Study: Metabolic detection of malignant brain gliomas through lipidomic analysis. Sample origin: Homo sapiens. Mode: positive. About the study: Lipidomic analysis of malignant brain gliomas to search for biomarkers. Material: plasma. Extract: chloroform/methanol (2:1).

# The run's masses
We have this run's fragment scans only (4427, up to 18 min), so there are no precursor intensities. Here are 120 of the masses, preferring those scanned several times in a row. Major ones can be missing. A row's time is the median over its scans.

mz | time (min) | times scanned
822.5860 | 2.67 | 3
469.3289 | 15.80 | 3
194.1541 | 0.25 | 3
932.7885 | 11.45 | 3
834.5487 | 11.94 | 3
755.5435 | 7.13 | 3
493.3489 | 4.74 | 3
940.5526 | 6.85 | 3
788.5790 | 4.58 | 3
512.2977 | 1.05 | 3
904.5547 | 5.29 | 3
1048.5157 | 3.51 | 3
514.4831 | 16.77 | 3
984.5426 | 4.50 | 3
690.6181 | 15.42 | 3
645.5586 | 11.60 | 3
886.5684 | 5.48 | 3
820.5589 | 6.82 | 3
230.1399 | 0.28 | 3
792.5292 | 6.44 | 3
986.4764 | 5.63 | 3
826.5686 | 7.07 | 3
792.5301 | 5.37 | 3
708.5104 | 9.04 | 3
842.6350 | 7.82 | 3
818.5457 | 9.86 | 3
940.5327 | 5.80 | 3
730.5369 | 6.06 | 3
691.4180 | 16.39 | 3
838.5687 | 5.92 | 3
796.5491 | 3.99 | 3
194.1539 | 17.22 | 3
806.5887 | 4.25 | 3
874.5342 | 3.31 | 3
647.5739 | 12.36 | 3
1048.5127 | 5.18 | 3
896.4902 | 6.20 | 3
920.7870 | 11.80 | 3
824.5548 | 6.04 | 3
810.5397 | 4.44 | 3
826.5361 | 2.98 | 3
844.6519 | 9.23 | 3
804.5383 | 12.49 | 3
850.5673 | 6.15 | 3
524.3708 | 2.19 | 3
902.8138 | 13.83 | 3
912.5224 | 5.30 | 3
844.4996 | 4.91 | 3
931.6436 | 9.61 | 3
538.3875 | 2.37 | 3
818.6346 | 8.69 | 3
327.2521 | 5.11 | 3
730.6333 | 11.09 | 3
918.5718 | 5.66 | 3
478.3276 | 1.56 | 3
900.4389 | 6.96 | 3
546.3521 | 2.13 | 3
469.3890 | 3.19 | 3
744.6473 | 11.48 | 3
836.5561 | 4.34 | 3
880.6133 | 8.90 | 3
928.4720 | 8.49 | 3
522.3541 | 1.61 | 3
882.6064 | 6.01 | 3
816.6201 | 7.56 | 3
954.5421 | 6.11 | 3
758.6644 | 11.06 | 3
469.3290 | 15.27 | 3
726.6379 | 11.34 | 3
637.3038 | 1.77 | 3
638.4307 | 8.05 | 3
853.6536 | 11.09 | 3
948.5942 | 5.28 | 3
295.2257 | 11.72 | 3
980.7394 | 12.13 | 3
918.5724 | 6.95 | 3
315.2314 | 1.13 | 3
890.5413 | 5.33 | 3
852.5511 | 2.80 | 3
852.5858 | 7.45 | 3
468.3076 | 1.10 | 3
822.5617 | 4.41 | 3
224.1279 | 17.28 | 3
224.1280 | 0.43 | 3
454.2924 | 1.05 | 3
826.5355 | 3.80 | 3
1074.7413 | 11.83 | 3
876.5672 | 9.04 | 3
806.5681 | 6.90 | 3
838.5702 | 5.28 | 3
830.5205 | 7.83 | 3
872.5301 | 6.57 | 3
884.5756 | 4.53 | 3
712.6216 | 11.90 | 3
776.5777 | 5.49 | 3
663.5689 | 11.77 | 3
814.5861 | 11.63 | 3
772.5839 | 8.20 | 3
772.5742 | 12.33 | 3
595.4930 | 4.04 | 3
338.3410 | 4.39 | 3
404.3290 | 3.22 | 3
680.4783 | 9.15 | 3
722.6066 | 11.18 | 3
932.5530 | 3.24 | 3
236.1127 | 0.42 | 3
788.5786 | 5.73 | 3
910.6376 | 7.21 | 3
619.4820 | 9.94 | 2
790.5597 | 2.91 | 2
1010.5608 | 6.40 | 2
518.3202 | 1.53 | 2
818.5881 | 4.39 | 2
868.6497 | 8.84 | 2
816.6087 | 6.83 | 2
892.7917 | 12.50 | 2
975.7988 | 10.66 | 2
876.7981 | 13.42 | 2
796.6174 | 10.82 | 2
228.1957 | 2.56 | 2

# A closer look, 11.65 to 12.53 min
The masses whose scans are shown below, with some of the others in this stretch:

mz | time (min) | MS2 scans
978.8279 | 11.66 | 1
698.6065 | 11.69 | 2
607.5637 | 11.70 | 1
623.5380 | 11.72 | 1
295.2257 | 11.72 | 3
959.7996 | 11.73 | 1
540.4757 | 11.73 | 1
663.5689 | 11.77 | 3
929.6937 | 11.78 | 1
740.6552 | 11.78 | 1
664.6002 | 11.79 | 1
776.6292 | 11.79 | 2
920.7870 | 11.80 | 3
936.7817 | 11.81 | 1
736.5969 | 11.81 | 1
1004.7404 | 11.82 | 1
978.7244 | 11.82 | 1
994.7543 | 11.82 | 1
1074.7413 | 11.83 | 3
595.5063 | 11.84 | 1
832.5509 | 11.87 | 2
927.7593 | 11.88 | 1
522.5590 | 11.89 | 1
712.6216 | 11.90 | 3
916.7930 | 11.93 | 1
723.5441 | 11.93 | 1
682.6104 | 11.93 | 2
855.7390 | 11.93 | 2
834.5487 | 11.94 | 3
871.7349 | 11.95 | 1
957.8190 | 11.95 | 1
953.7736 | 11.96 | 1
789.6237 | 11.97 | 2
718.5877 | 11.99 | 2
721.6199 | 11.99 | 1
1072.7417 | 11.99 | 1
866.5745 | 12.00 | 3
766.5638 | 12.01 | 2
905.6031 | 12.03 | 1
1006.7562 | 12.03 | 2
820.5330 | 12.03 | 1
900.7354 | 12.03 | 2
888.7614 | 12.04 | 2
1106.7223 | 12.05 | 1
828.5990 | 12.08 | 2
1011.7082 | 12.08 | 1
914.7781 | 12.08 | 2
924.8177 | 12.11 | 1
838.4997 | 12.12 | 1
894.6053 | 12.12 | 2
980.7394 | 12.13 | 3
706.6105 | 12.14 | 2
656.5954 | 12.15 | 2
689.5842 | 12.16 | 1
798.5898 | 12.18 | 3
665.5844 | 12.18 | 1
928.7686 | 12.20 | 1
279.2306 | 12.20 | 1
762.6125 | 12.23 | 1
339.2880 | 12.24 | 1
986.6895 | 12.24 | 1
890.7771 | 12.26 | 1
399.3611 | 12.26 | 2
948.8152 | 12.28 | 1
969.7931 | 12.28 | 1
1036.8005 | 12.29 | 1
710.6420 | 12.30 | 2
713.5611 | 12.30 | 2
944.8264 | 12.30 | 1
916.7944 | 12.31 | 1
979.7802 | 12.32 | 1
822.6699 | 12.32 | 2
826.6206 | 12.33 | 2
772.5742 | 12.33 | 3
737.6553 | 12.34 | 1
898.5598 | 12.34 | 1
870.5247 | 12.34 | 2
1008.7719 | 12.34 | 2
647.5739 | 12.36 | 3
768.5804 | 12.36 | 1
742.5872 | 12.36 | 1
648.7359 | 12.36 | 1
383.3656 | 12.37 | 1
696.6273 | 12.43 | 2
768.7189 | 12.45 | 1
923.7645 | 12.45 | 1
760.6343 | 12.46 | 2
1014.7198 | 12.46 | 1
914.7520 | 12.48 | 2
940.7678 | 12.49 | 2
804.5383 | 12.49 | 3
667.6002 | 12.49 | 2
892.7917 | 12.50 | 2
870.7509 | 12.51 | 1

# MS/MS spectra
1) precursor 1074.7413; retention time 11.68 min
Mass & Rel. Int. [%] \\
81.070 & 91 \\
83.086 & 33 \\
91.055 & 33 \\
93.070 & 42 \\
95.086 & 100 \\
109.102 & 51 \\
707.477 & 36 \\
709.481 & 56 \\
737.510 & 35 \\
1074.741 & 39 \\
Low-mass fragments fit 109.102 C8H13+, 95.086 C7H11+, 93.070 C7H9+, 91.055 C7H7+, 83.086 C6H11+, 81.070 C6H9+. No confident formula. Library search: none.

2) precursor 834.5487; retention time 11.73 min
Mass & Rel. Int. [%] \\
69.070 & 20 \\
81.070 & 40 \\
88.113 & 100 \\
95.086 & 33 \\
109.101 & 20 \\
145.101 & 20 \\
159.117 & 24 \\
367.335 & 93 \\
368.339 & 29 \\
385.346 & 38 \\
Low-mass fragments fit 145.101 C11H13+, 109.101 C8H13+, 95.086 C7H11+, 88.113 C5H14N+, 81.070 C6H9+, 69.070 C5H9+. No confident formula. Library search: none.

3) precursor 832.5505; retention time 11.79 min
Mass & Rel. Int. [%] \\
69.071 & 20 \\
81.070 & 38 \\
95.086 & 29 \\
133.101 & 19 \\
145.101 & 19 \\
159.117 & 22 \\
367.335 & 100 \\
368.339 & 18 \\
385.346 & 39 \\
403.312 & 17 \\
Low-mass fragments fit 159.117 C12H15+, 145.101 C11H13+, 133.101 C10H13+, 95.086 C7H11+, 81.070 C6H9+, 69.071 C5H9+. No confident formula. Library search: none.

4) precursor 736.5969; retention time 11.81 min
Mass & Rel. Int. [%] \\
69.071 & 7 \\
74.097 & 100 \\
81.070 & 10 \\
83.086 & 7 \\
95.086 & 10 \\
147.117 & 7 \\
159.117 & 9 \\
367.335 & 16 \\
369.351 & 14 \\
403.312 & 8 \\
Low-mass fragments fit 159.117 C12H15+, 147.117 C11H15+, 95.086 C7H11+, 83.086 C6H11+, 81.070 C6H9+, 74.097 C4H12N+, 69.071 C5H9+. Formula candidates: C40H82NO10+ 0.21. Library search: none.

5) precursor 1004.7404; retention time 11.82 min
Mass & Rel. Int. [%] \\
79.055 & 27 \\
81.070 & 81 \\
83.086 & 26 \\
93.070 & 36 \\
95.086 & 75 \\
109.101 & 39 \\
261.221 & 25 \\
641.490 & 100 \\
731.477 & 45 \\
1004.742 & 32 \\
Low-mass fragments fit 109.101 C8H13+, 95.086 C7H11+, 93.070 C7H9+, 83.086 C6H11+, 81.070 C6H9+, 79.055 C6H7+. No confident formula. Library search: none.

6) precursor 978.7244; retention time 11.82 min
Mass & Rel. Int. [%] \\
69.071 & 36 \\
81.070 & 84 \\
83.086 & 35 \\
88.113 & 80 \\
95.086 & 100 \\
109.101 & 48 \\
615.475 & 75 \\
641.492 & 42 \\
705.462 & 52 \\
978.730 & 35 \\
Low-mass fragments fit 109.101 C8H13+, 95.086 C7H11+, 88.113 C5H14N+, 83.086 C6H11+, 81.070 C6H9+, 69.071 C5H9+. No confident formula. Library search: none.

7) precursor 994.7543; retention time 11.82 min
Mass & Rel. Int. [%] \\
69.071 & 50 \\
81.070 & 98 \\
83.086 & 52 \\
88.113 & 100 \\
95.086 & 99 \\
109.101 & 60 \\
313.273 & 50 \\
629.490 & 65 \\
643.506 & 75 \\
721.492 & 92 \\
Low-mass fragments fit 109.101 C8H13+, 95.086 C7H11+, 88.113 C5H14N+, 83.086 C6H11+, 81.070 C6H9+, 69.071 C5H9+. No confident formula. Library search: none.

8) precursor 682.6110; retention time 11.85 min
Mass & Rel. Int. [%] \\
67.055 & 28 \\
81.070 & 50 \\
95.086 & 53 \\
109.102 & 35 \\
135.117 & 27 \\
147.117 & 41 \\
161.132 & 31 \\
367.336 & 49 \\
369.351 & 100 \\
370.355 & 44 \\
Likely the lipid CE 18:2;O (C45H76O3, [M+NH4]+).
Peak assignments: 67.055 C5H7+; 81.070 C6H9+; 95.086 C7H11+; 109.102 C8H13+; 135.117 C10H15+; 147.117 C11H15+; 161.132 C12H17+; 367.336 C27H43+; 369.351 C27H45+

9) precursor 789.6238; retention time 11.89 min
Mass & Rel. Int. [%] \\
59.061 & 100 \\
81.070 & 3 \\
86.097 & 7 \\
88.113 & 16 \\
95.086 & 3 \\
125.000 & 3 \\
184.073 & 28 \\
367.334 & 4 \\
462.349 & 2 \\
Low-mass fragments fit 88.113 C5H14N+, 86.097 C5H12N+, 59.061 C2H7N2+. No confident formula. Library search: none.

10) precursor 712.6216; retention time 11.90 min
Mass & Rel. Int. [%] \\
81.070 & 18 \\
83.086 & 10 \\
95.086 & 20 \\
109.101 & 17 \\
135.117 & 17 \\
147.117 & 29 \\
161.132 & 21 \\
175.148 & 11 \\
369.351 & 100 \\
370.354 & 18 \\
Tentatively CCCCCCCCC=CCCCCCCCC(=O)OC(=O)OC1CCC2(C)C(=CCC3C2CCC2(C)C(C(C)CCCC(C)C)CCC32)C1 or a related isomer (C46H78O4, [M+NH4]+). Likely class: Steroids and steroid derivatives.
Peak assignments: 81.070 C6H9+; 83.086 C6H11+; 95.086 C7H11+; 109.101 C8H13+; 135.117 C10H15+; 147.117 C11H15+; 161.132 C12H17+; 175.148 C13H19+; 369.351 C27H45+

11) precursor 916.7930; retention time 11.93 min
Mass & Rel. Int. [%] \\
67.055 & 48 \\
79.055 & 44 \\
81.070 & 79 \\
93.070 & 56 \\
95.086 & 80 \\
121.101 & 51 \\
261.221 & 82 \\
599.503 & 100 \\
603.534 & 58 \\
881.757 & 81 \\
Ion formula probably C57H106NO7+.
Peak assignments: 67.055 C5H7+; 79.055 C6H7+; 81.070 C6H9+; 93.070 C7H9+; 95.086 C7H11+; 121.101 C9H13+; 261.221 C18H29O+; 599.503 C39H67O4+; 603.534 C39H71O4+; 881.757 C57H101O6+ (H2O + NH3 lost)

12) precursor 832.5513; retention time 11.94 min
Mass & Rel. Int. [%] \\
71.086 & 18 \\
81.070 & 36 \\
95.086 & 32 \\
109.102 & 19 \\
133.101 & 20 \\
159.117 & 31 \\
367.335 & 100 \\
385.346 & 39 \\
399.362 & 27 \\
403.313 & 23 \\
Low-mass fragments fit 133.101 C10H13+, 109.102 C8H13+, 95.086 C7H11+, 81.070 C6H9+, 71.086 C5H11+. No confident formula. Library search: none.

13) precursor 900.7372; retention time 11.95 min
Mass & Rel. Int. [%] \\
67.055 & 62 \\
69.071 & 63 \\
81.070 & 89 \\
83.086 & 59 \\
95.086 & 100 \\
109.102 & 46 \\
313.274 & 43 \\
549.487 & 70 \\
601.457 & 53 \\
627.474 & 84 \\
Low-mass fragments fit 109.102 C8H13+, 95.086 C7H11+, 83.086 C6H11+, 81.070 C6H9+, 69.071 C5H9+, 67.055 C5H7+. No confident formula. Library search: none.

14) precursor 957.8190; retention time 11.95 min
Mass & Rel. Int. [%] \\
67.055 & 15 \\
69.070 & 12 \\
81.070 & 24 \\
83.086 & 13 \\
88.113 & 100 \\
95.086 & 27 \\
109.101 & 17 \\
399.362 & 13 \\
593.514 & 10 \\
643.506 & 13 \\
Ion formula probably C59H109N2O7+. This ion alone may not settle the call.
Peak assignments: 67.055 C5H7+; 69.070 C5H9+; 81.070 C6H9+; 83.086 C6H11+; 88.113 C5H14N+; 95.086 C7H11+; 109.101 C8H13+; 643.506 C39H67N2O5+

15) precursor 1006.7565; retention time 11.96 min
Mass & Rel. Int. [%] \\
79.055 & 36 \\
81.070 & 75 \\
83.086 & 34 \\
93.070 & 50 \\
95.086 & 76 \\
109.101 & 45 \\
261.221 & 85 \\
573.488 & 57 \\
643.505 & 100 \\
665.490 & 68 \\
Low-mass fragments fit 109.101 C8H13+, 95.086 C7H11+, 93.070 C7H9+, 83.086 C6H11+, 81.070 C6H9+, 79.055 C6H7+. No confident formula. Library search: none.

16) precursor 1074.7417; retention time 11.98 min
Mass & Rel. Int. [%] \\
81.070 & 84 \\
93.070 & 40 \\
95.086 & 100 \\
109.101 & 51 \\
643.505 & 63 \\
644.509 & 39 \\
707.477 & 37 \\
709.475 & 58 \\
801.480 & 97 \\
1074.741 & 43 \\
Low-mass fragments fit 109.101 C8H13+, 95.086 C7H11+, 93.070 C7H9+, 81.070 C6H9+. No confident formula. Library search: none.

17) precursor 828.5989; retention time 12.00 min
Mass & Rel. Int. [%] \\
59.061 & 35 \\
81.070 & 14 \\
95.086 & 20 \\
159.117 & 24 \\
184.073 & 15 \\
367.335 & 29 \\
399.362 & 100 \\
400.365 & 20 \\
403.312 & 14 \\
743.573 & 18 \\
Low-mass fragments fit 159.117 C12H15+, 95.086 C7H11+, 81.070 C6H9+, 59.061 C2H7N2+. No confident formula. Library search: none.

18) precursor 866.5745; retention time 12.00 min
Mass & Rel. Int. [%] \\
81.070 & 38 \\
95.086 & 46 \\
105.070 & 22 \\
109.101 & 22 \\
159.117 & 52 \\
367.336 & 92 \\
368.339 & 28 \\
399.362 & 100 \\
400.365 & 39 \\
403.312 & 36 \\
Low-mass fragments fit 109.101 C8H13+, 105.070 C8H9+, 95.086 C7H11+, 81.070 C6H9+. No confident formula. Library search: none.

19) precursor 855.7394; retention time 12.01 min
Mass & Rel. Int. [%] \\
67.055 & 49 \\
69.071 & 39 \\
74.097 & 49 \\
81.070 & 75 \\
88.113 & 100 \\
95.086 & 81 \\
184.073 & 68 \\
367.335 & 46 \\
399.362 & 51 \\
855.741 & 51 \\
Low-mass fragments fit 95.086 C7H11+, 88.113 C5H14N+, 81.070 C6H9+, 74.097 C4H12N+, 69.071 C5H9+, 67.055 C5H7+. No confident formula. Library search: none.

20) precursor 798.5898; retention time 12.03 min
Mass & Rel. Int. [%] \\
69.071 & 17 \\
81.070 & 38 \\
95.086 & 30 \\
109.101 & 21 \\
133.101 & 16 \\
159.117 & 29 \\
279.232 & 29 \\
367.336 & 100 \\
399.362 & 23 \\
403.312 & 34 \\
Low-mass fragments fit 159.117 C12H15+, 133.101 C10H13+, 109.101 C8H13+, 95.086 C7H11+, 81.070 C6H9+, 69.071 C5H9+. No confident formula. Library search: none.

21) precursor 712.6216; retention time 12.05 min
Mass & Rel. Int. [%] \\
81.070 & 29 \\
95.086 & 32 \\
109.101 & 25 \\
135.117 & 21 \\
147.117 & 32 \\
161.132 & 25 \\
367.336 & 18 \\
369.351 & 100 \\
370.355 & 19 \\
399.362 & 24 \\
Tentatively CCCCCCCCC=CCCCCCCCC(=O)OC(=O)OC1CCC2(C)C(=CCC3C2CCC2(C)C(C(C)CCCC(C)C)CCC32)C1 or a related isomer (C46H78O4, [M+NH4]+). Likely class: Steroids and steroid derivatives.
Peak assignments: 81.070 C6H9+; 95.086 C7H11+; 109.101 C8H13+; 135.117 C10H15+; 147.117 C11H15+; 161.132 C12H17+; 367.336 C27H43+; 369.351 C27H45+; 399.362 C28H47O+

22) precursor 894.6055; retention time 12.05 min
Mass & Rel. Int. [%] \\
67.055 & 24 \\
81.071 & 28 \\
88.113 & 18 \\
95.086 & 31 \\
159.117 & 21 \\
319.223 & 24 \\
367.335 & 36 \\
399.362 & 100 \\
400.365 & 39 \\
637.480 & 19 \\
Low-mass fragments fit 95.086 C7H11+, 88.113 C5H14N+, 81.071 C6H9+, 67.055 C5H7+. No confident formula. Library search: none.

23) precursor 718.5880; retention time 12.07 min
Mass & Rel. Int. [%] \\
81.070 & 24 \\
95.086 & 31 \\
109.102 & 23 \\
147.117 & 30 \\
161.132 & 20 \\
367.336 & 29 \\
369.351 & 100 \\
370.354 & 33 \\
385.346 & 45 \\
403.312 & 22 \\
Ion formula probably C45H81ClNO3+.
Peak assignments: 81.070 C6H9+; 95.086 C7H11+; 109.102 C8H13+; 147.117 C11H15+; 161.132 C12H17+; 367.336 C27H43+; 369.351 C27H45+; 385.346 C27H45O+; 403.312 C27H44Cl+

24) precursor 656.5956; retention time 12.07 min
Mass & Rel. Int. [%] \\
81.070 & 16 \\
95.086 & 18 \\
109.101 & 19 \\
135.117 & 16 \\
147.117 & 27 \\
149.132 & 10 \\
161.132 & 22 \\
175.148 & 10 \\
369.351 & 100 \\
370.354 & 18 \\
Formula candidates: C43H78NO3+ 0.78. If C43H78NO3+: peaks explained: 369.351 C27H45+, 175.148 C13H19+, 161.132 C12H17+, 149.132 C11H17+, 147.117 C11H15+, 135.117 C10H15+, 109.101 C8H13+, 95.086 C7H11+, 81.070 C6H9+. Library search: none.

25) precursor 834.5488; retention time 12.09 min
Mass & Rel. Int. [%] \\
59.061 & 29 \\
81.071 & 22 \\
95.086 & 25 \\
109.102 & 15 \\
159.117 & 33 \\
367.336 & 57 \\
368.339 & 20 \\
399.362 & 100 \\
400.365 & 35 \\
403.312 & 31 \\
Low-mass fragments fit 159.117 C12H15+, 109.102 C8H13+, 95.086 C7H11+, 81.071 C6H9+, 59.061 C2H7N2+. No confident formula. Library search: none.

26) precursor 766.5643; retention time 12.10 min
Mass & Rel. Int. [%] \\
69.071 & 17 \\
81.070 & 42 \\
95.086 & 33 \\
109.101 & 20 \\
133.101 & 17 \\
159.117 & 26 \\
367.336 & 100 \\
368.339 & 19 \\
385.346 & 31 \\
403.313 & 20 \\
Low-mass fragments fit 159.117 C12H15+, 133.101 C10H13+, 109.101 C8H13+, 95.086 C7H11+, 81.070 C6H9+, 69.071 C5H9+. No confident formula. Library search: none.

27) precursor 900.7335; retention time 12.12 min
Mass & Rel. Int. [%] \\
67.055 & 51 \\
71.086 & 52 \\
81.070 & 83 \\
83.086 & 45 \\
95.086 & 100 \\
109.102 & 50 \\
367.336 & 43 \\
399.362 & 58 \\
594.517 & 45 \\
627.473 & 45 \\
Low-mass fragments fit 109.102 C8H13+, 95.086 C7H11+, 83.086 C6H11+, 81.070 C6H9+, 71.086 C5H11+, 67.055 C5H7+. No confident formula. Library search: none.

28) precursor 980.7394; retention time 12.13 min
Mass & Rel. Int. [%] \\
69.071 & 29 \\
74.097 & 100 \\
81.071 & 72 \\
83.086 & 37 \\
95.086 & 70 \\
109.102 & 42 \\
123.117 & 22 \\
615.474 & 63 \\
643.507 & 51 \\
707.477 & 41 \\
Low-mass fragments fit 123.117 C9H15+, 109.102 C8H13+, 95.086 C7H11+, 83.086 C6H11+, 81.071 C6H9+, 74.097 C4H12N+, 69.071 C5H9+. No confident formula. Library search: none.

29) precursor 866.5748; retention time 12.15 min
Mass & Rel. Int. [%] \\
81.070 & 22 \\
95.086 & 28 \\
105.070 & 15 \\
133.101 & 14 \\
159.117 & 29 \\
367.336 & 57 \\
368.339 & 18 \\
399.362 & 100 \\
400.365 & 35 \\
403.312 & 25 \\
Low-mass fragments fit 159.117 C12H15+, 133.101 C10H13+, 105.070 C8H9+, 95.086 C7H11+, 81.070 C6H9+. No confident formula. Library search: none.

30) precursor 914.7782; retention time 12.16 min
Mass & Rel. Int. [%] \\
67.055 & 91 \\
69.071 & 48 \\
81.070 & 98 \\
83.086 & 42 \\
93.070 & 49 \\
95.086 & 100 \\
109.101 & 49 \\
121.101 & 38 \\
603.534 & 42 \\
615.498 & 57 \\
C57H104NO7+; most likely C57H100O7 as [M+NH4]+. No structure assigned.
Peak assignments: 67.055 C5H7+; 69.071 C5H9+; 81.070 C6H9+; 83.086 C6H11+; 93.070 C7H9+; 95.086 C7H11+; 109.101 C8H13+; 121.101 C9H13+; 603.534 C39H71O4+; 615.498 C39H67O5+

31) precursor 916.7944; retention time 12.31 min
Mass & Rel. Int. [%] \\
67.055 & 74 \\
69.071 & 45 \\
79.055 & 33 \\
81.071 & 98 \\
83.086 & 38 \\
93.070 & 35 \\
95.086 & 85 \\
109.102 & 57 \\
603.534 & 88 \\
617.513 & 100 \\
Ion formula probably C57H106NO7+.
Peak assignments: 67.055 C5H7+; 69.071 C5H9+; 79.055 C6H7+; 81.071 C6H9+; 83.086 C6H11+; 93.070 C7H9+; 95.086 C7H11+; 109.102 C8H13+; 603.534 C39H71O4+; 617.513 C39H69O5+

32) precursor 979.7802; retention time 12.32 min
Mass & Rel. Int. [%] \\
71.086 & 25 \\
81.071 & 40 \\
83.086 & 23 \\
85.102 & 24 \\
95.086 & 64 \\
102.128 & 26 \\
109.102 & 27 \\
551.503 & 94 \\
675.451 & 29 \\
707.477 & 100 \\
Low-mass fragments fit 109.102 C8H13+, 102.128 C6H16N+, 95.086 C7H11+, 85.102 C6H13+, 83.086 C6H11+, 81.071 C6H9+, 71.086 C5H11+. No confident formula. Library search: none.

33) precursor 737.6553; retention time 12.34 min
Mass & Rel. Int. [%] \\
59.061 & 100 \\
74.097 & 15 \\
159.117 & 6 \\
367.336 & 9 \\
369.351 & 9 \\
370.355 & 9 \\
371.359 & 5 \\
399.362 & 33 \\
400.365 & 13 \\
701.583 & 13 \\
Ion formula probably C48H85N2O3+. This ion alone may not settle the call.
Peak assignments: 59.061 C2H7N2+; 74.097 C4H12N+; 159.117 C12H15+; 367.336 C27H43+

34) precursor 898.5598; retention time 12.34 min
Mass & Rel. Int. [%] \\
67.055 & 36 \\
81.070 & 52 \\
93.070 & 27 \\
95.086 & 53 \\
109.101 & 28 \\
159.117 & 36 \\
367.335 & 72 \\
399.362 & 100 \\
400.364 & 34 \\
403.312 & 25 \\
Low-mass fragments fit 159.117 C12H15+, 109.101 C8H13+, 95.086 C7H11+, 93.070 C7H9+, 81.070 C6H9+, 67.055 C5H7+. No confident formula. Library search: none.

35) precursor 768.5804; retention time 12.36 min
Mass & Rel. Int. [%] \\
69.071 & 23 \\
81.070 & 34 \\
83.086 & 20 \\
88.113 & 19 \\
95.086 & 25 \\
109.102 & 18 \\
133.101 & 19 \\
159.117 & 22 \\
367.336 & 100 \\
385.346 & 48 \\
Ion formula probably C40H82NO12+. The call may need more than this one scan.
Structure candidates for C40H78O12 [M+NH4]+, most likely first: CCCCCCCCCCCC(=O)OCCOCCOCCOCCOCCOCCOCCOCCOCCOC(=O)CCCCCCCCC (0.20); not listed (0.80)
Peak assignments: 69.071 C5H9+; 81.070 C6H9+; 83.086 C6H11+; 95.086 C7H11+; 109.102 C8H13+; 133.101 C10H13+; 159.117 C12H15+; 367.336 C27H43+; 385.346 C27H45O+

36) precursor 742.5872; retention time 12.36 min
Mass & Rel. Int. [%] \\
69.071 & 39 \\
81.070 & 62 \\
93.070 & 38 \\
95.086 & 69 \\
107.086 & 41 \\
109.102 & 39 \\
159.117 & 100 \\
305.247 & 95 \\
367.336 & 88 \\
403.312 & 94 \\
Low-mass fragments fit 159.117 C12H15+, 109.102 C8H13+, 107.086 C8H11+, 95.086 C7H11+, 93.070 C7H9+, 81.070 C6H9+, 69.071 C5H9+. Formula candidates: C46H81NO4P+ 0.11. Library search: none.

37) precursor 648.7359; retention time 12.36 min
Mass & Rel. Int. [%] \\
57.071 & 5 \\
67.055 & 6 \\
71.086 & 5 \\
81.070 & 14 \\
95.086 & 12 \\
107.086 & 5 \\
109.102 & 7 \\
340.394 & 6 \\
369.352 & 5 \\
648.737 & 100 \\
Low-mass fragments fit 109.102 C8H13+, 107.086 C8H11+, 95.086 C7H11+, 81.070 C6H9+, 71.086 C5H11+, 67.055 C5H7+, 57.071 C4H9+. Formula candidates: C45H94N+ 0.32. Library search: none.

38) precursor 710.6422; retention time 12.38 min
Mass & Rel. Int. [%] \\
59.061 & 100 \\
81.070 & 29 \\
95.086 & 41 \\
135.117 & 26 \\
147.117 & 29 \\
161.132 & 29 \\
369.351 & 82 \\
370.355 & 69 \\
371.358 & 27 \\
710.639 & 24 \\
Ion formula probably C47H84NO3+.
Peak assignments: 81.070 C6H9+; 95.086 C7H11+; 135.117 C10H15+; 147.117 C11H15+; 161.132 C12H17+; 369.351 C27H45+; 710.639 C47H84NO3+ precursor

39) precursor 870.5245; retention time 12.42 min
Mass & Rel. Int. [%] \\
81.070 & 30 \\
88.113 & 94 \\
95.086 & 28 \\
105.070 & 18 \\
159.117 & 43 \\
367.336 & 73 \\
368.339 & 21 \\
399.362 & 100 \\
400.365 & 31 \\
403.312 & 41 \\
Low-mass fragments fit 105.070 C8H9+, 95.086 C7H11+, 88.113 C5H14N+, 81.070 C6H9+. No confident formula. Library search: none.

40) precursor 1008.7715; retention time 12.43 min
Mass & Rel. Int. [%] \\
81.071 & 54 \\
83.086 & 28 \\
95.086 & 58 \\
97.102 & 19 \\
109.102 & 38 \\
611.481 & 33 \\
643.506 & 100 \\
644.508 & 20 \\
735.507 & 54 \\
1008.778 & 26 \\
Low-mass fragments fit 109.102 C8H13+, 97.102 C7H13+, 95.086 C7H11+, 83.086 C6H11+, 81.071 C6H9+. No confident formula. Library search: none.

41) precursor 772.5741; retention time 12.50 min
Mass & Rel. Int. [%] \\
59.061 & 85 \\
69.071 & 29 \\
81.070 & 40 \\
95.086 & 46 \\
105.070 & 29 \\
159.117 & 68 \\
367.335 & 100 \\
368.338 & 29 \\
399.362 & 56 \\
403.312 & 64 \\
Low-mass fragments fit 105.070 C8H9+, 95.086 C7H11+, 81.070 C6H9+, 69.071 C5H9+, 59.061 C2H7N2+. No confident formula. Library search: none.

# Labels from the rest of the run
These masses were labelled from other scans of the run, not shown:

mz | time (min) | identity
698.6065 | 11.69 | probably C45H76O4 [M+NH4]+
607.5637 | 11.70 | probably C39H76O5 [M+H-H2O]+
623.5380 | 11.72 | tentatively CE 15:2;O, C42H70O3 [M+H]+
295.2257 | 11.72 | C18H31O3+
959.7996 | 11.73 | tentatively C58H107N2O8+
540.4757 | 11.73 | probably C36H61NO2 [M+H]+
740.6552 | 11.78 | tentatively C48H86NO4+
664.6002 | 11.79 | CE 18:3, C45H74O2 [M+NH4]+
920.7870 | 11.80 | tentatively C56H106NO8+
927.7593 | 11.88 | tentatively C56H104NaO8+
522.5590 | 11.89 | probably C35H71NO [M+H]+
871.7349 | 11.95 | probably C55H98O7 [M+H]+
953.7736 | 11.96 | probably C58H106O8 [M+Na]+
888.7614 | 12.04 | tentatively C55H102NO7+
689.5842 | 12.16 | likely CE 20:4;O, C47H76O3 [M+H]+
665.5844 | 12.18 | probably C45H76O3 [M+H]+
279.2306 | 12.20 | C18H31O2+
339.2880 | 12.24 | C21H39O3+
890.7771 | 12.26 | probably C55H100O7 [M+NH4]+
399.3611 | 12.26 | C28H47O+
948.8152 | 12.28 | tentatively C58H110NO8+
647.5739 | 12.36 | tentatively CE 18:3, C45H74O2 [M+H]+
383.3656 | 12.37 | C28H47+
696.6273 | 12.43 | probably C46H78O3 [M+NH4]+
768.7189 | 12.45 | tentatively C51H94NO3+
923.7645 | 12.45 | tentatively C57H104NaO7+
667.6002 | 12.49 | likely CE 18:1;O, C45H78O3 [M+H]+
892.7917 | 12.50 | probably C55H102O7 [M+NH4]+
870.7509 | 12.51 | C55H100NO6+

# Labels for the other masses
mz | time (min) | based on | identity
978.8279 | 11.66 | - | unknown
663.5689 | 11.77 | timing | probably [M+H-H2O]+ of the molecule that gives 698.6065 (C45H76O4)
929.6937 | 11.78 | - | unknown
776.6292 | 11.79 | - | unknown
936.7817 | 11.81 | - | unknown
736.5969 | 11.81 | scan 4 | unknown
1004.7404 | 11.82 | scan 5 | unknown
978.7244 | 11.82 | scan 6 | unknown
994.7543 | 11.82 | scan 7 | unknown
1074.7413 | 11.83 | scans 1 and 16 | unknown
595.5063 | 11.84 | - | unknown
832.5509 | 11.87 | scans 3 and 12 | unknown
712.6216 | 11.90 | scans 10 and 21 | tentatively CCCCCCCCC=CCCCCCCCC(=O)OC(=O)OC1CCC2(C)C(=CCC3C2CCC2(C)C(C(C)CCCC(C)C)CCC32)C1 or an isomer, C46H78O4 [M+NH4]+
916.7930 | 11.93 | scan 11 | tentatively C57H106NO7+
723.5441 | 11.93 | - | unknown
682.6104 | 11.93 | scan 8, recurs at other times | likely CE 18:2;O, C45H76O3 [M+NH4]+ (perhaps background, or a peak's tail)
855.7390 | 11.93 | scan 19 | unknown
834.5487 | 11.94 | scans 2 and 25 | unknown
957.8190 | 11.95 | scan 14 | tentatively C59H109N2O7+
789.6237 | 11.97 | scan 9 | unknown
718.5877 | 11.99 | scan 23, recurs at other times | tentatively C45H81ClNO3+ (perhaps background, or a peak's tail)
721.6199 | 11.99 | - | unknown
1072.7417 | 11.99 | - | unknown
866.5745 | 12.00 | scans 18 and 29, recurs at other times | unknown (perhaps background, or a peak's tail)
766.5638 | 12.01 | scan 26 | unknown
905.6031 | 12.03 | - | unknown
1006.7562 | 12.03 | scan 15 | unknown
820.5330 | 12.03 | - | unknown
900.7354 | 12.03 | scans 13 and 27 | unknown
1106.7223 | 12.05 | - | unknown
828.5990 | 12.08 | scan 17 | unknown
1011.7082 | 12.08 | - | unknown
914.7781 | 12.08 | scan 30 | probably C57H100O7 [M+NH4]+
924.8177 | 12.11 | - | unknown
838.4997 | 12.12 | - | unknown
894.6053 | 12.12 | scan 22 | unknown
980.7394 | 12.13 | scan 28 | unknown
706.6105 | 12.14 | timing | probably [M+NH4]+ of the molecule that gives 689.5842 (likely CE 20:4;O)
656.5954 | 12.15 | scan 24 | unknown
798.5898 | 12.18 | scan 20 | unknown
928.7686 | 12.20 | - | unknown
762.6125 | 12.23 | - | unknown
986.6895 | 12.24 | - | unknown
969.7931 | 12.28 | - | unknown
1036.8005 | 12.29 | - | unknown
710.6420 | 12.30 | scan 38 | tentatively C47H84NO3+
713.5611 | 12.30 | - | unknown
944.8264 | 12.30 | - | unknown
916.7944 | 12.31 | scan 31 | tentatively C57H106NO7+
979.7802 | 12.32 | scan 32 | unknown
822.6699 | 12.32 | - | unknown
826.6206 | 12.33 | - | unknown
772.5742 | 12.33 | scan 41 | unknown
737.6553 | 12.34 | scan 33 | tentatively C48H85N2O3+
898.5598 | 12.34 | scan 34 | unknown
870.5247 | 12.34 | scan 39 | unknown
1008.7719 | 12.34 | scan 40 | unknown
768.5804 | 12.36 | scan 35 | tentatively C40H82NO12+
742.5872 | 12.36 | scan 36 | unknown
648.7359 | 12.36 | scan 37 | unknown
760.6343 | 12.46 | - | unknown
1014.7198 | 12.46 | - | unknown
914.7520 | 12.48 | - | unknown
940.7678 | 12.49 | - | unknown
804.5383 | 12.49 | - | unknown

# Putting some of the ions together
- At 11.69 min, 2 masses probably come from one molecule, C45H76O4: 698.6065 [M+NH4]+ and 663.5689 [M+H-H2O]+.
- At 12.16 min, 2 masses probably come from one molecule, likely CE 20:4;O (C47H76O3): 689.5842 [M+H]+ and 706.6105 [M+NH4]+.